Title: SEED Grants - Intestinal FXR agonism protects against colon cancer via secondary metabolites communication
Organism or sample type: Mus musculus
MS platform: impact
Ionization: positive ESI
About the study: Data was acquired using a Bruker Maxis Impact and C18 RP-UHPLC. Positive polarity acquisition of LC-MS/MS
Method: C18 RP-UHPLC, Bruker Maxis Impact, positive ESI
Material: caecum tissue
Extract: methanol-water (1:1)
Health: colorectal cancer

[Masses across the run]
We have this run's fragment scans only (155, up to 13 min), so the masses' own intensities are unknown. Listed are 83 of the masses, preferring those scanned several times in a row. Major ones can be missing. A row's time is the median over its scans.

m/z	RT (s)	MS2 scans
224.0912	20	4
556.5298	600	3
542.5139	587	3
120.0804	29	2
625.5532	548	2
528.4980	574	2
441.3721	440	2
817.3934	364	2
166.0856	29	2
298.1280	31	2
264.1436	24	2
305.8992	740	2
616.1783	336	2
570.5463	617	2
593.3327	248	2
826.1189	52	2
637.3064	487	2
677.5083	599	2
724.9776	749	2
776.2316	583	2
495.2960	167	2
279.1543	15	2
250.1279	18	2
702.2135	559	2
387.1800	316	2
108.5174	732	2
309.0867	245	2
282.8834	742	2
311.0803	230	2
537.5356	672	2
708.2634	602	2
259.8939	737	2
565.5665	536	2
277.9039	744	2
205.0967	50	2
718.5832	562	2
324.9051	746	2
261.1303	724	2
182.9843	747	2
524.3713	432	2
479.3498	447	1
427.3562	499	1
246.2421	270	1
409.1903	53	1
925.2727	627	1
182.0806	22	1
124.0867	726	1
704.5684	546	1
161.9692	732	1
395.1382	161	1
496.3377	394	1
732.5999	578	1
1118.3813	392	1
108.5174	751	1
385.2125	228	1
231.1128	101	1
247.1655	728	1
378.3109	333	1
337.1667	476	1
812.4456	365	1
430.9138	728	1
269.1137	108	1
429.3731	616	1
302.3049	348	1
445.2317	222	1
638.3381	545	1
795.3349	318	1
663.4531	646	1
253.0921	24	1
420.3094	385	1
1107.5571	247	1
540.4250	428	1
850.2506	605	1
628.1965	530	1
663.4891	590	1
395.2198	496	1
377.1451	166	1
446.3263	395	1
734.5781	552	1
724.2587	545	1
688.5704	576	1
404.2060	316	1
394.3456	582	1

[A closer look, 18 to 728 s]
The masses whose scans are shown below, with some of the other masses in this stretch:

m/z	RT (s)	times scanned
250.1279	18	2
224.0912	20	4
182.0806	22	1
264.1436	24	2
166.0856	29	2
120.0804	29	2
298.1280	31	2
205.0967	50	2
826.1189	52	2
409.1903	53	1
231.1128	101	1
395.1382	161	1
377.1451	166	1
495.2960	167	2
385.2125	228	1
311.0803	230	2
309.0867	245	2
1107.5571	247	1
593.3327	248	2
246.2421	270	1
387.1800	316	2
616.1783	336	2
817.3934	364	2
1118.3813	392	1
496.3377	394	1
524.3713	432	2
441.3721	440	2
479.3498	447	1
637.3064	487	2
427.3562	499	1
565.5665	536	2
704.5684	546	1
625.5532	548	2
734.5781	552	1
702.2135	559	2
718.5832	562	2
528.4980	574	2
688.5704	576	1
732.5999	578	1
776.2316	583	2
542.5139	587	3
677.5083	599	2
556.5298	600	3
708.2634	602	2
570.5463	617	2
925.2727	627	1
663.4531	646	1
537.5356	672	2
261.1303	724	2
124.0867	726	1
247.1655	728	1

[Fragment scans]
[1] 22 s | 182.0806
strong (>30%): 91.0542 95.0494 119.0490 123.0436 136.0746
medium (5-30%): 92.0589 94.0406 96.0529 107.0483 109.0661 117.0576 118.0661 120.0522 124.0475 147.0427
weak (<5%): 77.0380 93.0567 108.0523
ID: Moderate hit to Tyrosine, O=C(O)C(N)Cc1ccc(O)cc1; C9H11NO3 as [M+H]+. The formula is firmer than the structure. (Carboxylic acids and derivatives).
Annotated peaks:
  77.0380 C6H5+
  91.0542 C7H7+
  95.0494 C6H7O+
  107.0483 C7H7O+
  119.0490 C8H7O+
  123.0436 C7H7O2+
  136.0746 C8H10NO+

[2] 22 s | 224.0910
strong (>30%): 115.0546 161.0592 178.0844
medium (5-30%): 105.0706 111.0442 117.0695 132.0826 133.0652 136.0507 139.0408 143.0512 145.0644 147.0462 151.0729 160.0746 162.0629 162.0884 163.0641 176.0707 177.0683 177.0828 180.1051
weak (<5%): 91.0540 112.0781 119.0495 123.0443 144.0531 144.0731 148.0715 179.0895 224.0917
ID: C11H14NO4+; most likely C11H13NO4 as [M+H]+. No structure assigned.
Annotated peaks:
  91.0540 C7H7+
  105.0706 C8H9+
  111.0442 C6H7O2+
  115.0546 C9H7+
  117.0695 C9H9+
  119.0495 C8H7O+
  123.0443 C7H7O2+
  133.0652 C9H9O+
  145.0644 C10H9O+
  160.0746 C10H10NO+
  161.0592 C10H9O2+
  176.0707 C10H10NO2+
  224.0917 C11H14NO4+ (precursor)
Possible structures for C11H13NO4 [M+H]+ (probability):
  CC1(C(=O)O)NCCc2cc(O)c(O)cc21: 0.33
  CC1NC(C(=O)O)Cc2cc(O)c(O)cc21: 0.17
  not listed: 0.50

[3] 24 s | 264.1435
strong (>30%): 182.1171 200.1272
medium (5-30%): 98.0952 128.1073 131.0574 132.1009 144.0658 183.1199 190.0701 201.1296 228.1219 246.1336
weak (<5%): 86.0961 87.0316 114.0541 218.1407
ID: C11H22NO6+; most likely C11H21NO6 as [M+H]+. No structure assigned. Likely class: Carboxylic acids and derivatives.
Annotated peaks:
  86.0961 C5H12N+
  114.0541 C5H8NO2+
  128.1073 C7H14NO+
  132.1009 C6H14NO2+
  144.0658 C6H10NO3+
  182.1171 C10H16NO2+
  190.0701 C7H12NO5+
  200.1272 C10H18NO3+
  228.1219 C11H18NO4+
  246.1336 C11H20NO5+
Possible structures for C11H21NO6 [M+H]+ (probability):
  CC(C)CC(NCC(=O)C(O)C(O)CO)C(=O)O: 0.19
  CC(C)CC(NCC1(O)OCC(O)C1O)C(=O)O (in silico): 0.16
  not listed: 0.65

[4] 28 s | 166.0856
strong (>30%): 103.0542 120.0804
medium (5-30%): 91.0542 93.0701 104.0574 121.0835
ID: The ion is C9H12NO2+.
Annotated peaks:
  91.0542 C7H7+
  93.0701 C7H9+
  103.0542 C8H7+
  120.0804 C8H10N+

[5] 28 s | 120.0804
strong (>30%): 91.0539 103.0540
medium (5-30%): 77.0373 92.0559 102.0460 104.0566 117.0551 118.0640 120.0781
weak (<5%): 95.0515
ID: The ion is C8H10N+.
Annotated peaks:
  91.0539 C7H7+
  102.0460 C8H6+•
  103.0540 C8H7+

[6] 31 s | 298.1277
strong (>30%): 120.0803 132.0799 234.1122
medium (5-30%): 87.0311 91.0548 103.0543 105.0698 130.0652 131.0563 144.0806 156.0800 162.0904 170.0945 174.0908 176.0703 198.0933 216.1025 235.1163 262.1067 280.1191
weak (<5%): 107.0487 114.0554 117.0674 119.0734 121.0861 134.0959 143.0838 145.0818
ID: C14H20NO6+; most likely C14H19NO6 as [M+H]+. No structure assigned. Likely class: Carboxylic acids and derivatives.
Annotated peaks:
  91.0548 C7H7+
  103.0543 C8H7+
  105.0698 C8H9+
  107.0487 C7H7O+
  114.0554 C5H8NO2+
  120.0803 C8H10N+
  130.0652 C9H8N+
  132.0799 C9H10N+
  134.0959 C9H12N+
  144.0806 C10H10N+
  156.0800 C11H10N+
  162.0904 C10H12NO+
  174.0908 C11H12NO+
  176.0703 C10H10NO2+
  216.1025 C13H14NO2+
  234.1122 C13H16NO3+
  262.1067 C14H16NO4+
Possible structures for C14H19NO6 [M+H]+ (probability):
  O=C(O)C(Cc1ccccc1)NCC1(O)OCC(O)C1O: 0.28
  O=CC(NC(Cc1ccccc1)C(=O)O)C(O)C(O)CO (in silico): 0.05
  O=C(O)C(Cc1ccccc1)N=CC(O)C(O)C(O)CO (in silico): 0.03
  not listed: 0.64

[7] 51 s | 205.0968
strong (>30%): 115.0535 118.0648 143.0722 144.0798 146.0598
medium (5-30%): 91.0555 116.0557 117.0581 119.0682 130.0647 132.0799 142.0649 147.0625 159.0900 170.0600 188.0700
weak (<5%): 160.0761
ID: Neutral formula C11H12N2O2 ([M+H]+); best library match Tryptophan, SMILES NC(Cc1c[nH]c2ccccc12)C(=O)O. Class: Organoheterocyclic compounds > Indoles and derivatives.
Annotated peaks:
  115.0535 C9H7+
  117.0581 C8H7N+•
  118.0648 C8H8N+ (piece *c1c[nH]c2ccccc12)
  130.0647 C9H8N+ indolylmethyl (quinolinium)
  132.0799 C9H10N+ (piece *Cc1c[nH]c2ccccc12)
  142.0649 C10H8N+
  143.0722 C10H9N+•
  144.0798 C10H10N+
  146.0598 C9H8NO+
  170.0600 C11H8NO+
  188.0700 C11H10NO2+

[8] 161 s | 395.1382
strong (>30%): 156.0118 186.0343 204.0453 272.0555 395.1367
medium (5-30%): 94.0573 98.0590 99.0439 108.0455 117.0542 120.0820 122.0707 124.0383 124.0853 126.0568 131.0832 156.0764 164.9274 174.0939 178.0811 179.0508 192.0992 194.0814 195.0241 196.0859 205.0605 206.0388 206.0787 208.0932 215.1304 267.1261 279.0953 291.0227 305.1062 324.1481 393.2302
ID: C17H23N4O5S+; most likely C17H22N4O5S as [M+H]+. No structure assigned. Likely class: Benzene and substituted derivatives.
Annotated peaks:
  98.0590 C5H8NO+
  99.0439 C5H7O2+
  117.0542 C5H9O3+
  122.0707 C6H8N3+
  124.0383 C6H6NO2+
  156.0118 C6H6NO2S+
  156.0764 C6H10N3O2+
  174.0939 C8H16NOS+
  194.0814 C10H12NO3+
  196.0859 C12H10N3+
  205.0605 C10H9N2O3+
  206.0388 C9H8N3OS+
  206.0787 C9H10N4O2+•
  208.0932 C6H14N3O5+
  272.0555 C14H10NO5+
  305.1062 C14H17N4O2S+
  395.1367 C17H23N4O5S+ (precursor)
Possible structures for C17H22N4O5S [M+H]+ (probability):
  Cc1cc(C)nc(NS(=O)(=O)c2ccc(NC3CC(O)C(CO)O3)cc2)n1 (in silico): 0.17
  not listed: 0.83

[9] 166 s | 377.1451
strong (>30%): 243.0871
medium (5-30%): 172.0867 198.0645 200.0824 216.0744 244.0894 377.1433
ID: C17H20N4O6, [M+H]+: Riboflavin or an isomer (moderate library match). Cc1cc2nc3c(=O)[nH]c(=O)nc-3n(CC(O)C(O)C(O)CO)c2cc1C. Class: Organoheterocyclic compounds > Pteridines and derivatives.
Annotated peaks:
  172.0867 C10H10N3+
  200.0824 C11H10N3O+
  216.0744 C8H12N2O5+•
  377.1433 C17H21N4O6+ (precursor)

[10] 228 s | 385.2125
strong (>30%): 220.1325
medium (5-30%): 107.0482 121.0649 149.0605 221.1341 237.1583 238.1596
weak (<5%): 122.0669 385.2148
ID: The ion is C22H29N2O4+.
Annotated peaks:
  107.0482 C7H7O+
  121.0649 C8H9O+
  220.1325 C13H18NO2+
  237.1583 C13H21N2O2+
  385.2148 C22H29N2O4+ (precursor)

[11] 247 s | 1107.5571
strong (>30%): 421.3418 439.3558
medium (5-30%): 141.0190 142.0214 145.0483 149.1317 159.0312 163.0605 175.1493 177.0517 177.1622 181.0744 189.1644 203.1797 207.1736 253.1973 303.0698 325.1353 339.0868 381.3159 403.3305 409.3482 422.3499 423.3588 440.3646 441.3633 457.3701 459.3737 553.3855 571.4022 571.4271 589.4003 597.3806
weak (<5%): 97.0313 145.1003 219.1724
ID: C53H86O24, [M+H]+: CC1(C)CC2C3=CCC4C5(C)CCC(OC6OC(C(=O)O)C(O)C(O)C6OC6OC(CO)C(O)C(O)C6O)C(C)(CO)C5CCC4(C)C3(C)CCC2(C)C(OC2OCC(O)C(OC3OC(CO)C(O)C(O)C3O)C2O)C1O or an isomer (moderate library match). Belongs to Prenol lipids.
Annotated peaks:
  141.0190 C6H5O4+
  145.0483 C6H9O4+
  145.1003 C11H13+
  149.1317 C11H17+
  163.0605 C6H11O5+
  189.1644 C14H21+
  203.1797 C15H23+
  381.3159 C27H41O+
  439.3558 C30H47O2+
  440.3646 C30H48O2+•

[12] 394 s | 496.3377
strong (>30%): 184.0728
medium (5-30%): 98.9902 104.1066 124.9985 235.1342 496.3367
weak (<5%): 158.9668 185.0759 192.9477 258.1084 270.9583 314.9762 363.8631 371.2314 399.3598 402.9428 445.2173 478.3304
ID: LPC 16:0, C24H50NO7P, [M+H]+; lysophosphatidylcholine by its class-specific fragments.
Annotated peaks:
  104.1066 C5H14NO+
  184.0728 C5H15NO4P+
  258.1084 C8H21NO6P+
  478.3304 C24H49NO6P+
  496.3367 C24H51NO7P+ (precursor)

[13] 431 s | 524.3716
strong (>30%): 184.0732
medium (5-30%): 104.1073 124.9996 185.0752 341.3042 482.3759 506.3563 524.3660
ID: LPC 18:0, C26H54NO7P, [M+H]+; lysophosphatidylcholine by its class-specific fragments.
Annotated peaks:
  104.1073 C5H14NO+
  124.9996 C2H6O4P+
  184.0732 C5H15NO4P+
  341.3042 C21H41O3+
  524.3660 C26H55NO7P+ (precursor)

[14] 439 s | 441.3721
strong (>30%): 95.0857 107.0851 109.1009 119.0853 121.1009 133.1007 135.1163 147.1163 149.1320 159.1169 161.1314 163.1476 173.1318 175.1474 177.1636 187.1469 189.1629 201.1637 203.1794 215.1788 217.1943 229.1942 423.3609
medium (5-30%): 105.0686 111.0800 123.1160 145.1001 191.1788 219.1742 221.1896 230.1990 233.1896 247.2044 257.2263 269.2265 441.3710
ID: Level 2: Soyaspongenol C | C30H48O2 | [M+H]+ | C1CC2(C)C(CC=C3C4CC(C)(C)C=CC4(C)CCC32C)C2(C)CCC(O)C(C)(CO)C12. (Lipids and lipid-like molecules / Prenol lipids).
Annotated peaks:
  95.0857 C7H11+
  107.0851 C8H11+
  109.1009 C8H13+
  111.0800 C7H11O+
  119.0853 C9H11+
  121.1009 C9H13+
  123.1160 C9H15+
  133.1007 C10H13+
  135.1163 C10H15+
  145.1001 C11H13+
  147.1163 C11H15+
  149.1320 C11H17+
  159.1169 C12H15+
  161.1314 C12H17+
  163.1476 C12H19+
  173.1318 C13H17+
  175.1474 C13H19+
  177.1636 C13H21+
  187.1469 C14H19+
  189.1629 C14H21+
  191.1788 C14H23+
  201.1637 C15H21+
  203.1794 C15H23+
  215.1788 C16H23+
  217.1943 C16H25+
  219.1742 C15H23O+
  221.1896 C15H25O+
  229.1942 C17H25+
  233.1896 C16H25O+
  247.2044 C17H27O+
  257.2263 C19H29+
  269.2265 C20H29+
  423.3609 C30H47O+
  441.3710 C30H49O2+ (precursor)

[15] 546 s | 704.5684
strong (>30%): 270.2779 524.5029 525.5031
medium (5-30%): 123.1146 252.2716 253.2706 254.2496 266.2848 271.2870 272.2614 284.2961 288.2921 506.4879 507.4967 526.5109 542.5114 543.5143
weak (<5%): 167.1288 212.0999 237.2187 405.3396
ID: C39H78NO9+; most likely C39H77NO9 as [M+H]+. No structure assigned. Likely class: Sphingolipids.
Annotated peaks:
  266.2848 C18H36N+
  270.2779 C17H36NO+
  524.5029 C33H66NO3+
  525.5031 C37H65O+
  542.5114 C33H68NO4+

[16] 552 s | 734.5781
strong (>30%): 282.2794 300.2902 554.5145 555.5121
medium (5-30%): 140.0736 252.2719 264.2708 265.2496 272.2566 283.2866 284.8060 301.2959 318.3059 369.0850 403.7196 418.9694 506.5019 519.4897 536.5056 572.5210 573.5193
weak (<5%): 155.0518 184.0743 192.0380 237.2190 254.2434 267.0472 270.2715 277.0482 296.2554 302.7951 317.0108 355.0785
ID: C40H80NO10+; most likely C40H79NO10 as [M+H]+. No structure assigned. Likely class: Sphingolipids.
Annotated peaks:
  272.2566 C16H34NO2+
  282.2794 C18H36NO+
  300.2902 C18H38NO2+
  536.5056 C34H66NO3+
  554.5145 C34H68NO4+
  555.5121 C38H67O2+
  572.5210 C34H70NO5+

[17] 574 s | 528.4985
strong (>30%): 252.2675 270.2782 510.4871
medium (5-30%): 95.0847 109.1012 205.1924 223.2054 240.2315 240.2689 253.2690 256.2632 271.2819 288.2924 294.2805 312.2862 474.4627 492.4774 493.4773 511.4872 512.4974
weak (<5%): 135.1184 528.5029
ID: C32H66NO4+; most likely C32H65NO4 as [M+H]+. No structure assigned. Likely class: Sphingolipids.
Annotated peaks:
  95.0847 C7H11+
  109.1012 C8H13+
  223.2054 C15H27O+
  240.2315 C15H30NO+
  240.2689 C16H34N+
  252.2675 C17H34N+
  256.2632 C16H34NO+
  270.2782 C17H36NO+
  492.4774 C32H62NO2+
  510.4871 C32H64NO3+
  528.5029 C32H66NO4+ (precursor)

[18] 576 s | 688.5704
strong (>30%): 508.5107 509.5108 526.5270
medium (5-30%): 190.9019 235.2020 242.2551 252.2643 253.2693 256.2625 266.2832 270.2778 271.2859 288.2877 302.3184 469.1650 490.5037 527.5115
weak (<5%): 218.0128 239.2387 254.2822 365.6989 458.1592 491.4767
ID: C39H78NO8+; most likely C39H77NO8 as [M+H]+. No structure assigned. Likely class: Sphingolipids.
Annotated peaks:
  256.2625 C16H34NO+
  266.2832 C18H36N+
  270.2778 C17H36NO+
  288.2877 C17H38NO2+
  508.5107 C33H66NO2+

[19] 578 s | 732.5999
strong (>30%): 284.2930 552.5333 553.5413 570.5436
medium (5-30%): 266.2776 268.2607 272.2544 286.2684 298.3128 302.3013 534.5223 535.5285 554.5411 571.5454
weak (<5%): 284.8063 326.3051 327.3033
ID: C41H82NO9+; most likely C41H81NO9 as [M+H]+. No structure assigned. Likely class: Sphingolipids.
Annotated peaks:
  284.2930 C18H38NO+
  326.3051 C20H40NO2+
  327.3033 C24H39+
  534.5223 C35H68NO2+
  552.5333 C35H70NO3+
  570.5436 C35H72NO4+

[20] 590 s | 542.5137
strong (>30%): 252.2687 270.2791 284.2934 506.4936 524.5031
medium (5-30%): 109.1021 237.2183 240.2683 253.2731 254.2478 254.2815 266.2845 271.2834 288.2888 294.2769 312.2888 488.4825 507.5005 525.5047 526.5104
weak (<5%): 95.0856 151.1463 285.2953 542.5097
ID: C33H68NO4+; most likely C33H67NO4 as [M+H]+. No structure assigned. Likely class: Sphingolipids.
Annotated peaks:
  95.0856 C7H11+
  240.2683 C16H34N+
  252.2687 C17H34N+
  254.2478 C16H32NO+
  266.2845 C18H36N+
  270.2791 C17H36NO+
  284.2934 C18H38NO+
  288.2888 C17H38NO2+
  312.2888 C19H38NO2+
  488.4825 C33H62NO+
  506.4936 C33H64NO2+
  524.5031 C33H66NO3+
  542.5097 C33H68NO4+ (precursor)

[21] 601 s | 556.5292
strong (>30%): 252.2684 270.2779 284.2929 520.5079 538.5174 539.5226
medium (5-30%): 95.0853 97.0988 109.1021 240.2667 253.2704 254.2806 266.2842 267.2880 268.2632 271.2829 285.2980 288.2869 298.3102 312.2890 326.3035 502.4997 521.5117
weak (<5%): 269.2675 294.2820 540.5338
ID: C34H70NO4+; most likely C34H69NO4 as [M+H]+. No structure assigned. Likely class: Sphingolipids.
Annotated peaks:
  95.0853 C7H11+
  252.2684 C17H34N+
  266.2842 C18H36N+
  268.2632 C17H34NO+
  270.2779 C17H36NO+
  284.2929 C18H38NO+
  298.3102 C19H40NO+
  312.2890 C19H38NO2+
  326.3035 C20H40NO2+
  502.4997 C34H64NO+
  520.5079 C34H66NO2+
  538.5174 C34H68NO3+

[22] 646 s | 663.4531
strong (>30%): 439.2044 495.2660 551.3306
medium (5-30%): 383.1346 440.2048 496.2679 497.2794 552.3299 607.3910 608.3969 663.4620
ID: C42H63O4P, seen as [M+H]+. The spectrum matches Tris(2,4-di-tert-butylphenyl)phosphate, CC(C)(C)c1ccc(OP(=O)(Oc2ccc(C(C)(C)C)cc2C(C)(C)C)Oc2ccc(C(C)(C)C)cc2C(C)(C)C)c(C(C)(C)C)c1 (MSI level 2). (Organic acids and derivatives > Organic phosphoric acids and derivatives).
Annotated peaks:
  439.2044 C26H32O4P+
  495.2660 C30H40O4P+
  551.3306 C34H48O4P+
  607.3910 C38H56O4P+
  608.3969 C38H57O4P+•

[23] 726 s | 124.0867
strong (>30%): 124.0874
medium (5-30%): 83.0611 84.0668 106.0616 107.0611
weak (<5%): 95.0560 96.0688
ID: The ion is C6H10N3+. Likely class: Diazines.
Annotated peaks:
  83.0611 C4H7N2+
  107.0611 C6H7N2+
  124.0874 C6H10N3+ (precursor)

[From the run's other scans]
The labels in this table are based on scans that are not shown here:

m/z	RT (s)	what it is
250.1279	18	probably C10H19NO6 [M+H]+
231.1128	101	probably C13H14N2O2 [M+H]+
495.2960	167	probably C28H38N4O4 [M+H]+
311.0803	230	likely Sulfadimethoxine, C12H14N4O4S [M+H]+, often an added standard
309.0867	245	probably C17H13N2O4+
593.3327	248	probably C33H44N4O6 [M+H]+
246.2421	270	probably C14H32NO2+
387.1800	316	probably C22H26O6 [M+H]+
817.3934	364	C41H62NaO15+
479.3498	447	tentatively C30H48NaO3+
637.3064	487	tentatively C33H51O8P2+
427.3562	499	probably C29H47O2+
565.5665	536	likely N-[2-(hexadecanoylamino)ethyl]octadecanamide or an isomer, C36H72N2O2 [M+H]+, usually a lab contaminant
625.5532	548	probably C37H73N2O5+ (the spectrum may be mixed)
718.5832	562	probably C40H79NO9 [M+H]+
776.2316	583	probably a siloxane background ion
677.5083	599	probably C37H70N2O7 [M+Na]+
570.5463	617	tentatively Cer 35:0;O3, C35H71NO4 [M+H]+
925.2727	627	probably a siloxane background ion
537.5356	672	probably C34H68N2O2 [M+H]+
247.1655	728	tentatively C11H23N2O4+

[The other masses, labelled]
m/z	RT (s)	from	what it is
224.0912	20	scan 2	probably C11H13NO4 [M+H]+
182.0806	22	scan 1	tentatively Tyrosine or an isomer, C9H11NO3 [M+H]+
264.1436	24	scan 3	probably C11H21NO6 [M+H]+
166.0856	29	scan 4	C9H12NO2+
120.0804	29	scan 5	C8H10N+
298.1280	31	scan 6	probably C14H19NO6 [M+H]+
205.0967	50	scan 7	putatively Tryptophan, C11H12N2O2 [M+H]+
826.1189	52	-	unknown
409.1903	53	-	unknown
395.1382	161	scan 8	probably C17H22N4O5S [M+H]+
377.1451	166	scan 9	tentatively Riboflavin or an isomer, C17H20N4O6 [M+H]+
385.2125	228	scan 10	C22H29N2O4+
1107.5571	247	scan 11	tentatively CC1(C)CC2C3=CCC4C5(C)CCC(OC6OC(C(=O)O)C(O)C(O)C6OC6OC(CO)C(O)C(O)C6O)C(C)(CO)C5CCC4(C)C3(C)CCC2(C)C(OC2OCC(O)C(OC3OC(CO)C(O)C(O)C3O)C2O)C1O or an isomer, C53H86O24 [M+H]+
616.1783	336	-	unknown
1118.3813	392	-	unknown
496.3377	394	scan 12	LPC 16:0, C24H50NO7P [M+H]+
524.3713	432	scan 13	LPC 18:0, C26H54NO7P [M+H]+
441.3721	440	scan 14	putatively Soyaspongenol C, C30H48O2 [M+H]+
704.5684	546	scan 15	probably C39H77NO9 [M+H]+
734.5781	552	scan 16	probably C40H79NO10 [M+H]+
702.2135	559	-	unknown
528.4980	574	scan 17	probably C32H65NO4 [M+H]+
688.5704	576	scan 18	probably C39H77NO8 [M+H]+
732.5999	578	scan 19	probably C41H81NO9 [M+H]+
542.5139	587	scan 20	probably C33H67NO4 [M+H]+
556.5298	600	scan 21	probably C34H69NO4 [M+H]+
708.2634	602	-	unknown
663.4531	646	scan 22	putatively Tris(2,4-di-tert-butylphenyl)phosphate, C42H63O4P [M+H]+, usually a lab contaminant
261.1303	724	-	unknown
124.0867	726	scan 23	C6H10N3+